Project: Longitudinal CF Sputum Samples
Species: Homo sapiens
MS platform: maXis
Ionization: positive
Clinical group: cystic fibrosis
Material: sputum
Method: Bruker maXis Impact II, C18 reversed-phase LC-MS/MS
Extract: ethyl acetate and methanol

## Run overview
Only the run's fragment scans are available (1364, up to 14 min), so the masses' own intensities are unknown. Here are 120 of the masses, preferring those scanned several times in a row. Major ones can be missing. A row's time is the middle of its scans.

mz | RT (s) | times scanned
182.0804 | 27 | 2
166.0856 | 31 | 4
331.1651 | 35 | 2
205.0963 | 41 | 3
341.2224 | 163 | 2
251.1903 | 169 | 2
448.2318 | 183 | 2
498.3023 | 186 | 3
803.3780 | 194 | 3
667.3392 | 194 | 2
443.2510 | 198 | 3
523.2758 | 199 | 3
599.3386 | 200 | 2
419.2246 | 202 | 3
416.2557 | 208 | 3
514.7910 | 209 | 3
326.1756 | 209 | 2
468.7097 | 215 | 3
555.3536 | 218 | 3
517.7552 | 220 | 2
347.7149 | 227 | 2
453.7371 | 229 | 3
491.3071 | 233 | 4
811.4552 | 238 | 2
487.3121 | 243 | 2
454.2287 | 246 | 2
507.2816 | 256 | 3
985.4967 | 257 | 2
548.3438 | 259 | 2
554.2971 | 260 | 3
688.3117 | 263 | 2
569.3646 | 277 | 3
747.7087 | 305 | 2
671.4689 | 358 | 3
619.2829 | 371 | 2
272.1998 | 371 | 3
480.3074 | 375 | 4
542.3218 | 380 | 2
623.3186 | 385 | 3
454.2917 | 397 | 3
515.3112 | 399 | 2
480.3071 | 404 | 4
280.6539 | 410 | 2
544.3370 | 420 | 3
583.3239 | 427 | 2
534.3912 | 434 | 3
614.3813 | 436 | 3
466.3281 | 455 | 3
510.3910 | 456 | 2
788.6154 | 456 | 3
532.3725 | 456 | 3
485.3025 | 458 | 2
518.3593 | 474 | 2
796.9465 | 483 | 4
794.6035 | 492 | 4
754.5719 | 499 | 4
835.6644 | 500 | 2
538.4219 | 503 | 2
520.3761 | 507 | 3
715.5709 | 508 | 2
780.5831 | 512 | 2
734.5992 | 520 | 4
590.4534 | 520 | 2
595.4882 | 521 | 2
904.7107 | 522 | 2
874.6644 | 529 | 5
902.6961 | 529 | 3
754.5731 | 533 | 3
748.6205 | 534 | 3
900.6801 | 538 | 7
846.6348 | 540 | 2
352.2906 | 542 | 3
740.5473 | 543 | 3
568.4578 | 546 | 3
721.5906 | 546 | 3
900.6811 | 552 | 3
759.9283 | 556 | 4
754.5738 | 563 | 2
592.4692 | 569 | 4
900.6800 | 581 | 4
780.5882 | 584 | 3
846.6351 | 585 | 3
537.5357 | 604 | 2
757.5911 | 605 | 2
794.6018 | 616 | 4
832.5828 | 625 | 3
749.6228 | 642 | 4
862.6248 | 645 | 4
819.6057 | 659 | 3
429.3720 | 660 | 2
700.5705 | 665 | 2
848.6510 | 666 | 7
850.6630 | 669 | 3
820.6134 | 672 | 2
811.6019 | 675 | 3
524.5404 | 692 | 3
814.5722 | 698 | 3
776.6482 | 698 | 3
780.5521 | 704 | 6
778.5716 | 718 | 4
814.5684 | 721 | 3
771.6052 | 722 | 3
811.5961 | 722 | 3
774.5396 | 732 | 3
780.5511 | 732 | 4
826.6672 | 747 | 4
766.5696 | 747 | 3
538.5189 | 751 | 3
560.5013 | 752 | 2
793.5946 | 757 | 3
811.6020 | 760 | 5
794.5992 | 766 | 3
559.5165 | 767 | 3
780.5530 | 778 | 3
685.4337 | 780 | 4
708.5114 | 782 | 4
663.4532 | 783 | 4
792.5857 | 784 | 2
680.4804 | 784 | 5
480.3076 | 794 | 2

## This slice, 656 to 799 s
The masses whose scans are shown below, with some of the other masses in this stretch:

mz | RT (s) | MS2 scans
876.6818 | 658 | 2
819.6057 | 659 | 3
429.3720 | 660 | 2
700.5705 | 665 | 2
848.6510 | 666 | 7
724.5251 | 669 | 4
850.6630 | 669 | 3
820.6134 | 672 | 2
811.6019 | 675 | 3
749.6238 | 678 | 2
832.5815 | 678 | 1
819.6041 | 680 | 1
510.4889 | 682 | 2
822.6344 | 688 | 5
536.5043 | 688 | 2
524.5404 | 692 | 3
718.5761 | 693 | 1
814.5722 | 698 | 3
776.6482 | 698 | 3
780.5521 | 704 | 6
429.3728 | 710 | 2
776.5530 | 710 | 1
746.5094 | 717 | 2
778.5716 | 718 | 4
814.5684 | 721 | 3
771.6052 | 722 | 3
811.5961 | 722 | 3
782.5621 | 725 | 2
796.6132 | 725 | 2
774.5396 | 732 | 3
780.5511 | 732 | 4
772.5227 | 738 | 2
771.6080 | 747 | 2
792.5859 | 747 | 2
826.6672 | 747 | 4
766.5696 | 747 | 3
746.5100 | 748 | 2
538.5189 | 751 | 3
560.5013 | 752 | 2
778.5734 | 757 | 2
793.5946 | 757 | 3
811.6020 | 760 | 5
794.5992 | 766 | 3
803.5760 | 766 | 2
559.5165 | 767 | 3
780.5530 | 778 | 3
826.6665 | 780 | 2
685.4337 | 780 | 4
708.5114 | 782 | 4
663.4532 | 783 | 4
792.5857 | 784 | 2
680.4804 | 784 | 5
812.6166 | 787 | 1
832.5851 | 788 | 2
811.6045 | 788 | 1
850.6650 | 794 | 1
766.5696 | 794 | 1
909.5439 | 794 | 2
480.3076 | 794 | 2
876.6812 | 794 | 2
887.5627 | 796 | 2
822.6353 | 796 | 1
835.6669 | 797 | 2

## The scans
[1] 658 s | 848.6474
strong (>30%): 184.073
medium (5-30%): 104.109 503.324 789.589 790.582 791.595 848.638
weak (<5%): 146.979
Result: A weak lead: PC O-42:6, C50H90NO7P, [M+H]+. A better scan would help confirm this. (p = 0.70).
Assigned peaks:
- 503.324 = C30H48O4P+
- 848.638 = C50H91NO7P+ precursor

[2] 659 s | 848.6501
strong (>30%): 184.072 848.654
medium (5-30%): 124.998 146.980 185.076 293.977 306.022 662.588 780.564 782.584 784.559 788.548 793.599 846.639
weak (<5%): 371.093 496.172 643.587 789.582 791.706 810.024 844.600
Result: Likely the lipid PC O-42:6 (C50H90NO7P, [M+H]+). (p = 0.76).
Assigned peaks:
- 782.584 = C48H81NO5P+
- 848.654 = C50H91NO7P+ precursor

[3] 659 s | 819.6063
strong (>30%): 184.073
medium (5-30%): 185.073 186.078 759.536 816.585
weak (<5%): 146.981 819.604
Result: A weak lead: PC O-40:7, C48H84NO7P, [M+H]+. What was isolated is the M+1 isotope of that ion. (p = 0.57)

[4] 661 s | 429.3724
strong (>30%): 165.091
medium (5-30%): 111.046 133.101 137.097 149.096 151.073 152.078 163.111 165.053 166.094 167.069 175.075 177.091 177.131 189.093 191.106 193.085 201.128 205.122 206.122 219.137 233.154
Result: Composition C29H49O2+; not identified further. A better scan would help confirm this. (p = 0.95).
Assigned peaks:
- 133.101 = C10H13+
- 163.111 = C11H15O+
- 165.091 = C10H13O2+
- 191.106 = C12H15O2+
- 205.122 = C13H17O2+
- 219.137 = C14H19O2+
- 233.154 = C15H21O2+

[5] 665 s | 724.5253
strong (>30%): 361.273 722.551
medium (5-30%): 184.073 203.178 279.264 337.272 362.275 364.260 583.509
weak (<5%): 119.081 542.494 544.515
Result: Composition C41H75NO7P+; not identified further. A better scan would help confirm this.

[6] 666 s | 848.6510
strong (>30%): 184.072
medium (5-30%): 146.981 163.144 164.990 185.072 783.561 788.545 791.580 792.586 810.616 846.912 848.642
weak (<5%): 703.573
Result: Likely the lipid PC O-42:6 (C50H90NO7P, [M+H]+). (p = 0.72).
Assigned peaks:
- 703.573 = C44H80O4P+
- 791.580 = C46H82NO7P+•
- 792.586 = C46H83NO7P+ loss of C4H8
- 848.642 = C50H91NO7P+ precursor

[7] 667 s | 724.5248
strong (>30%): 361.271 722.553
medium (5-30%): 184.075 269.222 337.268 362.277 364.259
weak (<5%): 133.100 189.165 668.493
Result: Composition C41H75NO7P+; not identified further.

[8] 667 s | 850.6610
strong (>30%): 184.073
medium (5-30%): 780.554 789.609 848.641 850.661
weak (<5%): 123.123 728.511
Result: Likely the lipid PC O-42:5 (C50H92NO7P, [M+H]+). A better scan would help confirm this. (p = 0.78).
Assigned peaks:
- 789.609 = C48H86O6P+ loss of C2H7NO
- 850.661 = C50H93NO7P+ precursor

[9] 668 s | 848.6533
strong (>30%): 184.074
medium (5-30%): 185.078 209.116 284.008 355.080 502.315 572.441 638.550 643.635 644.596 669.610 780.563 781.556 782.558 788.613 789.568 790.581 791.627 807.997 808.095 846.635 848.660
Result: A weak lead: PC O-42:6, C50H90NO7P, [M+H]+. A better scan would help confirm this. (p = 0.66).
Assigned peaks:
- 209.116 = C12H17O3+
- 572.441 = C32H63NO5P+
- 638.550 = C42H72NO3+
- 643.635 = C44H83O2+
- 644.596 = C42H78NO3+
- 669.610 = C45H81O3+
- 790.581 = C47H83O7P+•
- 791.627 = C48H88O6P+ loss of C2H3NO

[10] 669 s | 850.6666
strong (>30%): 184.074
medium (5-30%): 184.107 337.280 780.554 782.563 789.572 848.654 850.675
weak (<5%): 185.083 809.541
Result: Likely the lipid PC O-42:5 (C50H92NO7P, [M+H]+). (p = 0.84)

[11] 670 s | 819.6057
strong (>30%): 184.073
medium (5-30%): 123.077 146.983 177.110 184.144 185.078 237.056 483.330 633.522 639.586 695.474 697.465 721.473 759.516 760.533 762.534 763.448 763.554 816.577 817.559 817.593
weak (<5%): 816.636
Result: A weak lead: PC O-40:7, C48H84NO7P, [M+H]+. What was isolated is the M+1 isotope of that ion. (p = 0.52)

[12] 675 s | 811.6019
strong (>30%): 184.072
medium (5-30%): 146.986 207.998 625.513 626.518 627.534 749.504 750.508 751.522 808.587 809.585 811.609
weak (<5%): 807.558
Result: Likely the lipid PC 38:4 (C46H84NO8P, [M+H]+). What was isolated is the M+1 isotope of that ion. (p = 0.78)

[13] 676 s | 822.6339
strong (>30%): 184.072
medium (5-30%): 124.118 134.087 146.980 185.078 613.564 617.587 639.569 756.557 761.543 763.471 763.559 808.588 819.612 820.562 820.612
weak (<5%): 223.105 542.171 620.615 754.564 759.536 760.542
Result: C48H89NO7P+; most likely C48H88NO7P as [M+H]+. No structure assigned. (p = 0.76).
Assigned peaks:
- 639.569 = C43H75O3+
- 763.559 = C45H80O7P+ loss of C3H9N

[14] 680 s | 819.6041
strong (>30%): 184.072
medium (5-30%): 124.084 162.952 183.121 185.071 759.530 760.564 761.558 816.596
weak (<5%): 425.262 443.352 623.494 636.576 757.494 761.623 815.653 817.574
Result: Tentative composition C48H85NO7P+. What was isolated is the M+1 isotope of that ion. (p = 0.53)

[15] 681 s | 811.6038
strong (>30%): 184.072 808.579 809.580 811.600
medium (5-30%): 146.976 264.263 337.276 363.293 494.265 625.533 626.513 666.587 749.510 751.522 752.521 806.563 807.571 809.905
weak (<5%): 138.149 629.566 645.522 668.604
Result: Tentative composition C46H85NO8P+. What was isolated is the M+1 isotope of that ion.

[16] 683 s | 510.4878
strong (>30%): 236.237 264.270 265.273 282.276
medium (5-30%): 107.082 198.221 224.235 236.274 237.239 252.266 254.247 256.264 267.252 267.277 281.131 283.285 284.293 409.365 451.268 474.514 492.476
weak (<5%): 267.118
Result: Tentative composition C32H64NO3+. A better scan would help confirm this.

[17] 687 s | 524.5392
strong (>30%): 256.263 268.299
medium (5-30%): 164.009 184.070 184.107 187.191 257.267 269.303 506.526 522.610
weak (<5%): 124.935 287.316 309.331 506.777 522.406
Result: Tentative composition C34H70NO2+. A better scan would help confirm this. (p = 0.84).
Assigned peaks:
- 256.263 = C16H34NO+
- 268.299 = C18H38N+
- 506.526 = C34H68NO+ loss of H2O

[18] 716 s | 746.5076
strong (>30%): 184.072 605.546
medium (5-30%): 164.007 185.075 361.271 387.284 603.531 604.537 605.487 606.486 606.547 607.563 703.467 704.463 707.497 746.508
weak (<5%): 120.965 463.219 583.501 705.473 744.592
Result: Composition C41H74NNaO7P+; not identified further. (p = 0.94). Class: Glycerophospholipids. This ion alone may not settle the call.
Assigned peaks:
- 164.007 = C2H8NNaO4P+
- 387.284 = C23H40NaO3+
- 463.219 = C23H37NaO6P+
- 583.501 = C37H68NaO3+
- 606.486 = C40H64NO3+
- 703.467 = C39H69NaO7P+ loss of C2H5N
- 746.508 = C41H74NNaO7P+ precursor

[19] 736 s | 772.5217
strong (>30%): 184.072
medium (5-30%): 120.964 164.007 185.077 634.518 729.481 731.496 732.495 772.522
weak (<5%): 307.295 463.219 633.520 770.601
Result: Tentative composition C43H76NNaO7P+. This ion alone may not settle the call. (p = 0.72).
Assigned peaks:
- 164.007 = C2H8NNaO4P+
- 307.295 = C19H40NaO+
- 634.518 = C42H68NO3+
- 729.481 = C41H71NaO7P+ loss of C2H5N
- 772.522 = C43H76NNaO7P+ precursor

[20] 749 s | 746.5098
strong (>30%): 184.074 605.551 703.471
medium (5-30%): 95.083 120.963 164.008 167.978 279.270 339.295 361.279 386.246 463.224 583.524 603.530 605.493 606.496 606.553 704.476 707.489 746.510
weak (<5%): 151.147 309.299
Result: Tentative composition C41H74NNaO7P+. This ion alone may not settle the call. (p = 0.88).
Assigned peaks:
- 151.147 = C11H19+
- 164.008 = C2H8NNaO4P+
- 386.246 = C27H32NO+
- 746.510 = C41H74NNaO7P+ precursor

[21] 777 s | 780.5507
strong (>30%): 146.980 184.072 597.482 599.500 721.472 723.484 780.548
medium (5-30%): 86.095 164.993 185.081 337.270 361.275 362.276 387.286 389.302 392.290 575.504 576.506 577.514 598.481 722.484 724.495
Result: Composition C42H80NNaO8P+; not identified further. (p = 0.98). Class: Glycerophospholipids.
Assigned peaks:
- 86.095 = C5H12N+
- 361.275 = C26H35N+•
- 721.472 = C39H71NaO8P+ loss of C3H9N
- 722.484 = C39H72NaO8P+•
- 780.548 = C42H80NNaO8P+ precursor

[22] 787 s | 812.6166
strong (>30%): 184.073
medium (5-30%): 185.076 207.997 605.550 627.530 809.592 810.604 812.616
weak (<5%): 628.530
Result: PC 38:3, C46H86NO8P, [M+H]+; phosphatidylcholine by its class-specific fragments. Sum composition; the individual chains are not resolved.
Assigned peaks:
- 605.550 = C39H73O4+
- 627.530 = C41H71O4+
- 812.616 = C46H87NO8P+ precursor

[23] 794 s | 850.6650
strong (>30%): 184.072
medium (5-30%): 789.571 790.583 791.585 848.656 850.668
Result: C50H93NO7P+; most likely C50H92NO7P as [M+H]+. No structure assigned. (p = 0.74)

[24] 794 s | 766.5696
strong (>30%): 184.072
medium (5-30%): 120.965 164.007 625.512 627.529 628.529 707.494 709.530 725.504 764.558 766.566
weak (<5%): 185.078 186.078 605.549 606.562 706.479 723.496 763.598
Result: Tentative composition C44H81NO7P+. (p = 0.74).
Assigned peaks:
- 605.549 = C39H73O4+
- 627.529 = C41H71O4+
- 628.529 = C40H70NO4+
- 707.494 = C41H72O7P+ loss of C3H9N

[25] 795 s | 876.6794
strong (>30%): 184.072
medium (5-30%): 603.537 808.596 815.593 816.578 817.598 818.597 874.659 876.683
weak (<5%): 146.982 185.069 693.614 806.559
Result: Likely the lipid PC O-44:6 (C52H94NO7P, [M+H]+). (p = 0.74).
Assigned peaks:
- 818.597 = C48H85NO7P+ loss of C4H10
- 876.683 = C52H95NO7P+ precursor

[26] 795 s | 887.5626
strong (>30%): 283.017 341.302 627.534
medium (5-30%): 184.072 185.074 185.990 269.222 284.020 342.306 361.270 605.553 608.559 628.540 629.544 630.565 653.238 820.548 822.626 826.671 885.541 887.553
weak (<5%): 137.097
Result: A weak lead: PI 36:1, C45H85O13P, [M+Na]+. A better scan would help confirm this. (p = 0.69).
Assigned peaks:
- 283.017 = C6H13NaO9P+
- 341.302 = C21H41O3+
- 627.534 = C41H71O4+
- 887.553 = C45H85NaO13P+ precursor

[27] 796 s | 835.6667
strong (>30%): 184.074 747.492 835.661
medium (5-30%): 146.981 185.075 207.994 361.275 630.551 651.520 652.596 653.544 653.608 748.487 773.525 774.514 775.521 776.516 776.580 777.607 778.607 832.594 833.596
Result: Likely the lipid SM 44:5;O2 (C49H91N2O6P, [M+H]+).

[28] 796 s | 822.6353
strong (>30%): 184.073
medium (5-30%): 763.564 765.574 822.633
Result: A weak lead: PC O-40:5, C48H88NO7P, [M+H]+. A better scan would help confirm this. (p = 0.68).
Assigned peaks:
- 765.574 = C45H82O7P+ loss of C3H7N
- 822.633 = C48H89NO7P+ precursor

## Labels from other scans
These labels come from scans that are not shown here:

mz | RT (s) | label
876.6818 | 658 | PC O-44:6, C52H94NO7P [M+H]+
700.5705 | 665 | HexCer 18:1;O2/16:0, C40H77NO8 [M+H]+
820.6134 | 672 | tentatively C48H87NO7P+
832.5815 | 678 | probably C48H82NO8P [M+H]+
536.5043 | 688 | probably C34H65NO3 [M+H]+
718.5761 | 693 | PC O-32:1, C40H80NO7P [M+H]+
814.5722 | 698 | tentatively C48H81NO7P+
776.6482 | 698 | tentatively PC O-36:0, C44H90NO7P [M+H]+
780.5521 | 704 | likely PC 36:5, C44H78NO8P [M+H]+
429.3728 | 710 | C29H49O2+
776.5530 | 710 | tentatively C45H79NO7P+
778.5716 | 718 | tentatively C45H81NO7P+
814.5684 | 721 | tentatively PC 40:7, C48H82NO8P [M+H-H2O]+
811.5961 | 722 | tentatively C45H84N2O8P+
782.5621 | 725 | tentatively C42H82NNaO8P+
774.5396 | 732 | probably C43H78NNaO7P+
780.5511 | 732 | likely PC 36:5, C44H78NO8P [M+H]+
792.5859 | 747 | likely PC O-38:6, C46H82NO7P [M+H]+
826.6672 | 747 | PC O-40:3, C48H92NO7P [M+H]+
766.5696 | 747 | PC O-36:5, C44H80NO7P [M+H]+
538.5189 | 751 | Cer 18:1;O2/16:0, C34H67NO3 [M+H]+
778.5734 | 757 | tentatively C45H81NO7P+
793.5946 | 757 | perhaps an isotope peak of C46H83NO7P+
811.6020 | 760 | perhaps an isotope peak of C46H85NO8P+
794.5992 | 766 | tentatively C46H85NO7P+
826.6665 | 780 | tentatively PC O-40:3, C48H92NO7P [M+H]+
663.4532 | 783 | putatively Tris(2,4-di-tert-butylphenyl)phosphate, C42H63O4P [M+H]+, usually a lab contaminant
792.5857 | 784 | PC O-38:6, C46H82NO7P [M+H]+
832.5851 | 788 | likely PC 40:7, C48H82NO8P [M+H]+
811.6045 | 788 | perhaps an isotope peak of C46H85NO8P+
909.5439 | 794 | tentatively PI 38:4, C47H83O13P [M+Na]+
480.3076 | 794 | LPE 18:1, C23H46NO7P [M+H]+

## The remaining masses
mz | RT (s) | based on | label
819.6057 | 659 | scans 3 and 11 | perhaps an isotope peak of C48H85NO7P+
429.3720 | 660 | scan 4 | probably C29H49O2+
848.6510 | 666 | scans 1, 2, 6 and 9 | likely PC O-42:6, C50H90NO7P [M+H]+
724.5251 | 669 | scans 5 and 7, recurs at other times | probably C41H75NO7P+ (perhaps background, or a peak's tail)
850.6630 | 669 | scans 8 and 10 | likely PC O-42:5, C50H92NO7P [M+H]+
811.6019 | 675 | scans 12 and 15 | perhaps an isotope peak of C46H85NO8P+
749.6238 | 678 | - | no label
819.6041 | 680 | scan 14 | perhaps an isotope peak of C48H85NO7P+
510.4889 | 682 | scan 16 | tentatively C32H64NO3+
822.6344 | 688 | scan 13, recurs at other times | probably C48H88NO7P [M+H]+ (perhaps background, or a peak's tail)
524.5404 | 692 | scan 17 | tentatively C34H70NO2+
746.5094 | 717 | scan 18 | probably C41H74NNaO7P+
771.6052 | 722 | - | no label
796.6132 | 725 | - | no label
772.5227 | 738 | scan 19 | tentatively C43H76NNaO7P+
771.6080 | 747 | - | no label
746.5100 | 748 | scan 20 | tentatively C41H74NNaO7P+
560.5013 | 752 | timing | probably [M+Na]+ of the molecule that gives 538.5189 (Cer 18:1;O2/16:0)
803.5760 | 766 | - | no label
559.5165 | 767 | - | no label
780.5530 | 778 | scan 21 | C42H80NNaO8P+
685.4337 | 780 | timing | probably [M+Na]+ of the molecule that gives 663.4532 (putatively Tris(2,4-di-tert-butylphenyl)phosphate), usually a lab contaminant
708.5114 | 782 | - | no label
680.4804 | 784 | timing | probably [M+NH4]+ of the molecule that gives 663.4532 (putatively Tris(2,4-di-tert-butylphenyl)phosphate), usually a lab contaminant
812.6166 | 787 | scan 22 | PC 38:3, C46H86NO8P [M+H]+
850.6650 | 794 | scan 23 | probably C50H92NO7P [M+H]+
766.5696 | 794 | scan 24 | tentatively C44H81NO7P+
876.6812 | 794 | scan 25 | likely PC O-44:6, C52H94NO7P [M+H]+
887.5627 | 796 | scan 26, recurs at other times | tentatively PI 36:1, C45H85O13P [M+Na]+ (perhaps background, or a peak's tail)
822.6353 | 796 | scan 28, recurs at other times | tentatively PC O-40:5, C48H88NO7P [M+H]+ (perhaps background, or a peak's tail)
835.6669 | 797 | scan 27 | likely SM 44:5;O2, C49H91N2O6P [M+H]+

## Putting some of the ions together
- At 751 s, 2 masses probably come from one molecule, Cer 18:1;O2/16:0 (C34H67NO3): 538.5189 [M+H]+ and 560.5013 [M+Na]+.
- At 783 s, 3 masses probably come from one molecule, putatively Tris(2,4-di-tert-butylphenyl)phosphate (C42H63O4P), usually a lab contaminant: 663.4532 [M+H]+, 685.4337 [M+Na]+ and 680.4804 [M+NH4]+.